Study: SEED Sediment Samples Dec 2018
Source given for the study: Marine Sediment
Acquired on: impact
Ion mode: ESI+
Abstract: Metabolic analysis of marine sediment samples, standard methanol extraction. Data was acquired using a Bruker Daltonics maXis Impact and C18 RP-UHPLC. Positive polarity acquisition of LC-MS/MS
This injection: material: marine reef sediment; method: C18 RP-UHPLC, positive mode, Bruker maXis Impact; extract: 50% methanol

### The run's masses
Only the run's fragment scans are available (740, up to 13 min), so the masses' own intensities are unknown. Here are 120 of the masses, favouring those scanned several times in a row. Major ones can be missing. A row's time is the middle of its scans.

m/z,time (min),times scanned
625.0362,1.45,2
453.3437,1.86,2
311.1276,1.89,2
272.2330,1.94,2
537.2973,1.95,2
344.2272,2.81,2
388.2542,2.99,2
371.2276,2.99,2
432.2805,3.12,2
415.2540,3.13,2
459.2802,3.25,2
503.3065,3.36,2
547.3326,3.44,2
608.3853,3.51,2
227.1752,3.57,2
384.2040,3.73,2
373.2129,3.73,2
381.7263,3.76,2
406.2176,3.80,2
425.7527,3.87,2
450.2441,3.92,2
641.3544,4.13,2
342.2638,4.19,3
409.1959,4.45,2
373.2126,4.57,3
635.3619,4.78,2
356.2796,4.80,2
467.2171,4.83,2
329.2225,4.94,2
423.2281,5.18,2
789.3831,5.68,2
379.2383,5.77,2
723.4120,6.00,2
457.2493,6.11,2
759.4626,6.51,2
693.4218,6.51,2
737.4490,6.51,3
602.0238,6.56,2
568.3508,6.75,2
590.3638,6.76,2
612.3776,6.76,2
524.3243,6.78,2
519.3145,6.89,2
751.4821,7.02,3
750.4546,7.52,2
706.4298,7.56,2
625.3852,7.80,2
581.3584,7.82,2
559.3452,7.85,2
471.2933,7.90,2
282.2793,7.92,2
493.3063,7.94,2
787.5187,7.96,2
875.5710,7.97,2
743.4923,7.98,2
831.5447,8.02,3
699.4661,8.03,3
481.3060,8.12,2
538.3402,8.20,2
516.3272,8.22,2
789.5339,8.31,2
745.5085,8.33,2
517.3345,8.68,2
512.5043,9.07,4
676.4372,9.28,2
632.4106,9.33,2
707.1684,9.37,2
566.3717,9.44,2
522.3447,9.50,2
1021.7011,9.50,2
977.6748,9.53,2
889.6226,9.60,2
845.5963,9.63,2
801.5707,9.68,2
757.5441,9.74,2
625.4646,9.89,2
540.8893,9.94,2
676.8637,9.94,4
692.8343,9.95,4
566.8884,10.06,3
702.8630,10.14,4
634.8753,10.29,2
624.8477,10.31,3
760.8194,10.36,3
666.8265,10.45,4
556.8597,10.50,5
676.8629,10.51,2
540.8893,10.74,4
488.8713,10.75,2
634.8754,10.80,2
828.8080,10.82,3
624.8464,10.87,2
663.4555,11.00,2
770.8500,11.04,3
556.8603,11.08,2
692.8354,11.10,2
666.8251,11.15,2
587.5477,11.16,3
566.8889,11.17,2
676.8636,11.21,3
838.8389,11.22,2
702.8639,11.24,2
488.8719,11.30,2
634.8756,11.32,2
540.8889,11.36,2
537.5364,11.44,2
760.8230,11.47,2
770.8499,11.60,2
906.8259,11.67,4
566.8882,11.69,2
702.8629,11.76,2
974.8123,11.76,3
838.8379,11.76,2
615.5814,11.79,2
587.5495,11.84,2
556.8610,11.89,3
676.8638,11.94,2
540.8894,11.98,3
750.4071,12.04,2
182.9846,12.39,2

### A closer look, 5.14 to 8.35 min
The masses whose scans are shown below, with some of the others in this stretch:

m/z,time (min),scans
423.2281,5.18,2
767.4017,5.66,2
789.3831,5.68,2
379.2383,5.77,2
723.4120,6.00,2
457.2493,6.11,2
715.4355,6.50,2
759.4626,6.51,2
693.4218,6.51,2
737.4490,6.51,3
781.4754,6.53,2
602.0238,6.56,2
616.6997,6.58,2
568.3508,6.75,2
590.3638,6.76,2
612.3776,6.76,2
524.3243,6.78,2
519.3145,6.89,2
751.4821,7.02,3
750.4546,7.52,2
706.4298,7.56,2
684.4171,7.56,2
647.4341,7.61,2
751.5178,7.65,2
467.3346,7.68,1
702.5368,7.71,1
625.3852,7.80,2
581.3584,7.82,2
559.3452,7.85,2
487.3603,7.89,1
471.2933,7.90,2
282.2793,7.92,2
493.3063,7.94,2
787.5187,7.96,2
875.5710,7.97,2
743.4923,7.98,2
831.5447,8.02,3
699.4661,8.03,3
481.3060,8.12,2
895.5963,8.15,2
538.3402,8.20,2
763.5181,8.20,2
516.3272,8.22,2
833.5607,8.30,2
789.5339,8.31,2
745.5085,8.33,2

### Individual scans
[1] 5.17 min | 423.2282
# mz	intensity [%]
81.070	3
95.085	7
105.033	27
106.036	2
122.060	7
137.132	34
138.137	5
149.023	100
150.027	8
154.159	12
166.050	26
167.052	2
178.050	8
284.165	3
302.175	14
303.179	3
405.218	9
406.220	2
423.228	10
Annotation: Ion C25H31N2O4+, likely [M+H]+ of C25H30N2O4; structure open. (p = 0.90). Class: Benzene and substituted derivatives.
Assigned peaks: 95.085 C7H11+ | 105.033 C7H5O+ | 122.060 C7H8NO+ | 137.132 C10H17+ | 149.023 C8H5O3+ | 154.159 C10H20N+ | 166.050 C8H8NO3+ | 178.050 C9H8NO3+ | 302.175 C18H24NO3+ | 405.218 C25H29N2O3+ (loss of H2O) | 423.228 C25H31N2O4+ precursor

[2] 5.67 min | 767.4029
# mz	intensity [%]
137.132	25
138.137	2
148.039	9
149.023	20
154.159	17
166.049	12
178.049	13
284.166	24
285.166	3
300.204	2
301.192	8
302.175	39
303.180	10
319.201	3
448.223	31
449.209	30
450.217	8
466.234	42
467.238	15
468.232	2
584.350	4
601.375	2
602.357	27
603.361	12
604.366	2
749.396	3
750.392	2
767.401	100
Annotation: Ion C44H55N4O8+, likely [M+H]+ of C44H54N4O8; structure open. (p = 0.81).
Assigned peaks: 137.132 C10H17+ | 148.039 C8H6NO2+ | 149.023 C8H5O3+ | 154.159 C10H20N+ | 166.049 C8H8NO3+ | 285.166 C10H25N2O7+ | 301.192 C18H25N2O2+ | 302.175 C18H24NO3+ | 319.201 C18H27N2O3+ | 448.223 C26H30N3O4+ | 449.209 C29H27N3O2+• | 450.217 C29H28N3O2+ | 584.350 C41H46NO2+ | 602.357 C36H48N3O5+ | 767.401 C44H55N4O8+ precursor

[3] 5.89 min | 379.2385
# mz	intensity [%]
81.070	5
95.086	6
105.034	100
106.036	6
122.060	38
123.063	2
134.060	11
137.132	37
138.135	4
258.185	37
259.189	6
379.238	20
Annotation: Tentatively N-[(5-benzamido-1,3,3-trimethylcyclohexyl)methyl]benzamide, CC1(C)CC(NC(=O)c2ccccc2)CC(C)(CNC(=O)c2ccccc2)C1 (C24H30N2O2, [M+H]+). (p = 0.65). Class: Benzene and substituted derivatives.
Structure candidates for C24H30N2O2 [M+H]+, most likely first: N-[(5-benzamido-1,3,3-trimethylcyclohexyl)methyl]benzamide, CC1(C)CC(NC(=O)c2ccccc2)CC(C)(CNC(=O)c2ccccc2)C1 (0.65) | N-[4-(2-benzamidopropan-2-yl)-1-methylcyclohexyl]benzamide, CC1(NC(=O)c2ccccc2)CCC(C(C)(C)NC(=O)c2ccccc2)CC1 (0.04) | not listed (0.31)
Assigned peaks: 81.070 C6H9+ | 95.086 C7H11+ | 105.034 C7H5O+ | 122.060 C7H8NO+ | 134.060 C8H8NO+ | 137.132 C10H17+ | 258.185 C17H24NO+ | 379.238 C24H31N2O2+ precursor

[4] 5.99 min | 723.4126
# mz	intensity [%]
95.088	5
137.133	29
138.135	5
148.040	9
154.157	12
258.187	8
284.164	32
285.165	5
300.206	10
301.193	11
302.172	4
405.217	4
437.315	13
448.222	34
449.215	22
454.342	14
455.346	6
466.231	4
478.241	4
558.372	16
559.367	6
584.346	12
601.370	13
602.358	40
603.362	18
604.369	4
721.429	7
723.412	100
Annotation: Ion C43H55N4O6+, likely [M+H]+ of C43H54N4O6; structure open. (p = 0.75).
Assigned peaks: 137.133 C10H17+ | 148.040 C8H6NO2+ | 284.164 C18H22NO2+ | 300.206 C18H26N3O+ | 405.217 C25H29N2O3+ | 437.315 C28H41N2O2+ | 448.222 C26H30N3O4+ | 454.342 C28H44N3O2+ | 558.372 C40H48NO+ | 559.367 C39H47N2O+ | 584.346 C36H46N3O4+ | 602.358 C36H48N3O5+ | 723.412 C43H55N4O6+ precursor

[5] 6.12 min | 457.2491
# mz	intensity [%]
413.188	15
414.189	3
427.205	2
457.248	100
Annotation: Ion formula C29H33N2O3+; adduct and structure open. This scan alone may not settle the call.

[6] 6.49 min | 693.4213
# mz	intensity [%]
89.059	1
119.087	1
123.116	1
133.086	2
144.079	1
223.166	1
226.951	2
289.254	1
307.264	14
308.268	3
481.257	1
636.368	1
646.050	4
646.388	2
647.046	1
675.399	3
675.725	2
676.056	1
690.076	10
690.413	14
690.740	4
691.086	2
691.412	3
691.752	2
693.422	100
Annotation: Small ions: 133.086 C6H13O3+, 123.116 C9H15+, 89.059 C4H9O2+. Possible markers: 133.086 (polyethylene glycol unit).

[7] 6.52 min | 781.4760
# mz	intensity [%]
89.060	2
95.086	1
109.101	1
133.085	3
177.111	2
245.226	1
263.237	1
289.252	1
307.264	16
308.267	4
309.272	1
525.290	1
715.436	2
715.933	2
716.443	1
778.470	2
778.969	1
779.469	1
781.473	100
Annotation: Best ion formula, uncertain: C42H69O13+. This scan alone may not settle the call. (p = 0.63).
Structure candidates for C42H68O13 [M+H]+, most likely first: Saikosaponin A, CC1OC(OC2CCC3(C)C(CCC4(C)C3C=CC35OCC6(CCC(C)(C)CC63)C(O)CC45C)C2(C)CO)C(O)C(OC2OC(CO)C(O)C(O)C2O)C1O (0.29) | not listed (0.71)
Assigned peaks: 89.060 C4H9O2+ | 133.085 C6H13O3+ | 177.111 C8H17O4+ | 307.264 C20H35O2+ | 525.290 C24H45O12+

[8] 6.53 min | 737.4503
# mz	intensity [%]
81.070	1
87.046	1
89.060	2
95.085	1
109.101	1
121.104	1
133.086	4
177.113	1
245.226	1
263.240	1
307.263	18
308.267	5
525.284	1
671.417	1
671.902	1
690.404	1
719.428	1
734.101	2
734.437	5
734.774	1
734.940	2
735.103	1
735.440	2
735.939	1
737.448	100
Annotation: Small ions: 133.086 C6H13O3+, 89.060 C4H9O2+, 81.070 C6H9+. Possible markers: 133.086 (polyethylene glycol unit).

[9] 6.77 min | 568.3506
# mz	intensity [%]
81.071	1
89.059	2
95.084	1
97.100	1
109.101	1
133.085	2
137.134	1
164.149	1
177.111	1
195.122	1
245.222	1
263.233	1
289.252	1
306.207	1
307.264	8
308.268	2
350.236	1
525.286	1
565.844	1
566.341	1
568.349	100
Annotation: Small ions: 109.101 C8H13+, 97.100 C7H13+, 89.059 C4H9O2+. Possible markers: 89.059 (polyethylene glycol unit).

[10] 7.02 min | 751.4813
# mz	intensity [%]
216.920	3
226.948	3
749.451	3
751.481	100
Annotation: Best ion formula, uncertain: C36H72NaO14+. This scan alone may not settle the call.

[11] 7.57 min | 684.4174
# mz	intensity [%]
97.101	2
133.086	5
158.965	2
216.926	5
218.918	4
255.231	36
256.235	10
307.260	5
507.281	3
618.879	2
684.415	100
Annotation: Small ions: 133.086 C6H13O3+, 97.101 C7H13+.

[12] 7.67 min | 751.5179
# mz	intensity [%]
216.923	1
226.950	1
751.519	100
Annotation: Best ion formula, uncertain: C37H76NaO13+. This ion alone may not settle the call.

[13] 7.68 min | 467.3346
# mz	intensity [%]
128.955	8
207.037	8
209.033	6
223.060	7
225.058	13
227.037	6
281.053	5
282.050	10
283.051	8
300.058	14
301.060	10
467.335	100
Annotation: Reads as siloxane background ion. This scan alone may not settle the call. (p = 0.93)

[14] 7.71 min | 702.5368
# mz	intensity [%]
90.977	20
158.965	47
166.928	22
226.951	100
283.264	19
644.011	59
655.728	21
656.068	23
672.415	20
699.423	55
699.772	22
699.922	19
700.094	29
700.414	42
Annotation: Ion formula C35H76NO12+; adduct and structure open. This scan alone may not settle the call. Much of the strong signal is not assigned to this ion.

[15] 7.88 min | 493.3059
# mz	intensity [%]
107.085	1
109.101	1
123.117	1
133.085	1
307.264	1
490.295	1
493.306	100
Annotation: Best ion formula, uncertain: C30H41N2O4+. (p = 0.86).
Structure candidates for C30H40N2O4 [M+H]+, most likely first: CC12C=CC(=NOCC(=O)NCCc3ccc(O)cc3)C=C1CCC1C2CCC2(C)C1CCC2(C)O (0.12) | not listed (0.88)
Assigned peaks: 107.085 C8H11+ | 109.101 C8H13+ | 123.117 C9H15+ | 307.264 C20H35O2+ | 493.306 C30H41N2O4+ precursor

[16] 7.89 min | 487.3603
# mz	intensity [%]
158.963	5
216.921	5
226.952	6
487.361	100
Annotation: Best ion formula, uncertain: C25H52NaO7+. This ion alone may not settle the call.

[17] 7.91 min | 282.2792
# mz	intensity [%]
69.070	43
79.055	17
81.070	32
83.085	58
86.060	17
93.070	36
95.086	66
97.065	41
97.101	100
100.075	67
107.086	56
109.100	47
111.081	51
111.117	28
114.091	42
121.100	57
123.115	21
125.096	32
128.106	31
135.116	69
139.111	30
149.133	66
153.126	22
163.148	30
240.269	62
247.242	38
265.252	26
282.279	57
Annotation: Tentatively the lipid FA 18:1 amide (C18H35NO, [M+H]+). (p = 0.50).
Assigned peaks: 69.070 C5H9+ | 79.055 C6H7+ | 81.070 C6H9+ | 83.085 C6H11+ | 86.060 C4H8NO+ | 93.070 C7H9+ | 95.086 C7H11+ | 97.065 C6H9O+ | 97.101 C7H13+ | 100.075 C5H10NO+ | 107.086 C8H11+ | 109.100 C8H13+ | 111.081 C7H11O+ | 111.117 C8H15+ | 114.091 C6H12NO+ | 121.100 C9H13+ | 125.096 C8H13O+ | 128.106 C7H14NO+ | 135.116 C10H15+ | 139.111 C9H15O+ | 149.133 C11H17+ | 153.126 C10H17O+ | 240.269 C16H34N+ (loss of C2H2O) | 247.242 C18H31+ (loss of H2O + NH3) | 265.252 C18H33O+ (loss of NH3) | 282.279 C18H36NO+ precursor

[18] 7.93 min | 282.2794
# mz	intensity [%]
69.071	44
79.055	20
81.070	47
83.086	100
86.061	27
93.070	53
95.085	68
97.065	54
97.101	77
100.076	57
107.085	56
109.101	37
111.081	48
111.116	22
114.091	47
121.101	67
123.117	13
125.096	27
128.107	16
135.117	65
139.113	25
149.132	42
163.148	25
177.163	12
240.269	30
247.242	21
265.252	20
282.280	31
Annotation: Tentatively the lipid FA 18:1 amide (C18H35NO, [M+H]+). (p = 0.51).
Assigned peaks: 79.055 C6H7+ | 81.070 C6H9+ | 83.086 C6H11+ | 86.061 C4H8NO+ | 93.070 C7H9+ | 95.085 C7H11+ | 97.065 C6H9O+ | 97.101 C7H13+ | 100.076 C5H10NO+ | 107.085 C8H11+ | 109.101 C8H13+ | 111.081 C7H11O+ | 111.116 C8H15+ | 114.091 C6H12NO+ | 121.101 C9H13+ | 123.117 C9H15+ | 125.096 C8H13O+ | 128.107 C7H14NO+ | 135.117 C10H15+ | 139.113 C9H15O+ | 149.132 C11H17+ | 240.269 C16H34N+ (loss of C2H2O) | 247.242 C18H31+ (loss of H2O + NH3) | 265.252 C18H33O+ (loss of NH3) | 282.280 C18H36NO+ precursor

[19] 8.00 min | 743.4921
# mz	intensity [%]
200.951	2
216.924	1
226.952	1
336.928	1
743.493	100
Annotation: Ion formula C38H72NaO12+; adduct and structure open. This ion alone may not settle the call.

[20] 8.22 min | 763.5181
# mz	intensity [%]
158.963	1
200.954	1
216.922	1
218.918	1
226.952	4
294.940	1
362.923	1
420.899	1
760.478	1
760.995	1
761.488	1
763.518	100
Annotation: Best ion formula, uncertain: C38H76NaO13+. This scan alone may not settle the call.

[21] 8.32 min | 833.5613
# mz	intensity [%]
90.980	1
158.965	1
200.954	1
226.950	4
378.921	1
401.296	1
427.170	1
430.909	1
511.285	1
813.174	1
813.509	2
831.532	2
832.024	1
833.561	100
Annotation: Best ion formula, uncertain: C42H82NaO14+. This ion alone may not settle the call.

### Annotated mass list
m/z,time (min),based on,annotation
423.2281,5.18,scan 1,probably C25H30N2O4 [M+H]+
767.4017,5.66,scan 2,probably C44H54N4O8 [M+H]+
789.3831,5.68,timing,probably [M+Na]+ of the molecule that gives 767.4017 (C44H54N4O8)
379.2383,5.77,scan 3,"tentatively N-[(5-benzamido-1,3,3-trimethylcyclohexyl)methyl]benzamide, C24H30N2O2 [M+H]+, usually a lab contaminant"
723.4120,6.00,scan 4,probably C43H54N4O6 [M+H]+
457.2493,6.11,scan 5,probably C29H33N2O3+
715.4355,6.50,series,"likely an ethoxylated polymer, one of a series 44.026 Da apart in neutral mass"
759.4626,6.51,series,"likely an ethoxylated polymer, one of a series 44.026 Da apart in neutral mass"
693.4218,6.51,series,"likely an ethoxylated polymer, one of a series 44.026 Da apart in neutral mass"
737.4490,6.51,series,"likely an ethoxylated polymer, one of a series 44.026 Da apart in neutral mass"
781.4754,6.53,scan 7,"tentatively C42H69O13+, in a PEG-type series, so probably a contaminant"
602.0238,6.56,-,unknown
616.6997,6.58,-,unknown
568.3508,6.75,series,"likely an ethoxylated polymer, one of a series 44.026 Da apart in neutral mass"
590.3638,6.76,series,"likely an ethoxylated polymer, one of a series 44.026 Da apart in neutral mass"
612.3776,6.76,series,"likely an ethoxylated polymer, one of a series 44.026 Da apart in neutral mass"
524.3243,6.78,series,"likely an ethoxylated polymer, one of a series 44.026 Da apart in neutral mass"
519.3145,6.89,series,"likely an ethoxylated polymer, one of a series 44.026 Da apart in neutral mass"
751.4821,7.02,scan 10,"tentatively C36H72NaO14+, in a PEG-type series, so probably a contaminant"
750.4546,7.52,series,"likely an ethoxylated polymer, one of a series 44.026 Da apart in neutral mass"
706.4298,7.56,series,"likely an ethoxylated polymer, one of a series 44.026 Da apart in neutral mass"
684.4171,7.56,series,"likely an ethoxylated polymer, one of a series 44.026 Da apart in neutral mass"
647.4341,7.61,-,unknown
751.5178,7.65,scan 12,tentatively C37H76NaO13+
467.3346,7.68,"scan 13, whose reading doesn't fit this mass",unknown
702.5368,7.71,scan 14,probably C35H76NO12+ (the spectrum may be mixed)
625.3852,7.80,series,"likely an ethoxylated polymer, one of a series 44.026 Da apart in neutral mass"
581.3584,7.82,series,"likely an ethoxylated polymer, one of a series 44.026 Da apart in neutral mass"
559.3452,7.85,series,"likely an ethoxylated polymer, one of a series 44.026 Da apart in neutral mass"
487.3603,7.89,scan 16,tentatively C25H52NaO7+
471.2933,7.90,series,"likely an ethoxylated polymer, one of a series 44.026 Da apart in neutral mass"
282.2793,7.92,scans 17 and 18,"tentatively FA 18:1 amide, C18H35NO [M+H]+, usually a lab contaminant"
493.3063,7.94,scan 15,tentatively C30H41N2O4+
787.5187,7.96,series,"likely an ethoxylated polymer, one of a series 44.026 Da apart in neutral mass"
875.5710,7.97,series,"likely an ethoxylated polymer, one of a series 44.026 Da apart in neutral mass"
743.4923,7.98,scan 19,"probably C38H72NaO12+, in a PEG-type series, so probably a contaminant"
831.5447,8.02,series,"likely an ethoxylated polymer, one of a series 44.026 Da apart in neutral mass"
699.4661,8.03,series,"likely an ethoxylated polymer, one of a series 44.026 Da apart in neutral mass"
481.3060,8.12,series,"likely an ethoxylated polymer, one of a series 44.026 Da apart in neutral mass"
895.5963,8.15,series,"likely an ethoxylated polymer, one of a series 44.026 Da apart in neutral mass"
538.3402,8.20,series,"likely an ethoxylated polymer, one of a series 44.026 Da apart in neutral mass"
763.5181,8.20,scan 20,"tentatively C38H76NaO13+, in a PEG-type series, so probably a contaminant"
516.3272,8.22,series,"likely an ethoxylated polymer, one of a series 44.026 Da apart in neutral mass"
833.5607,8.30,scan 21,tentatively C42H82NaO14+
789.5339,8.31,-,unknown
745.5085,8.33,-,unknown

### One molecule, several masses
- At 5.66 min, 2 masses probably come from one molecule, C44H54N4O8: 767.4017 [M+H]+ and 789.3831 [M+Na]+.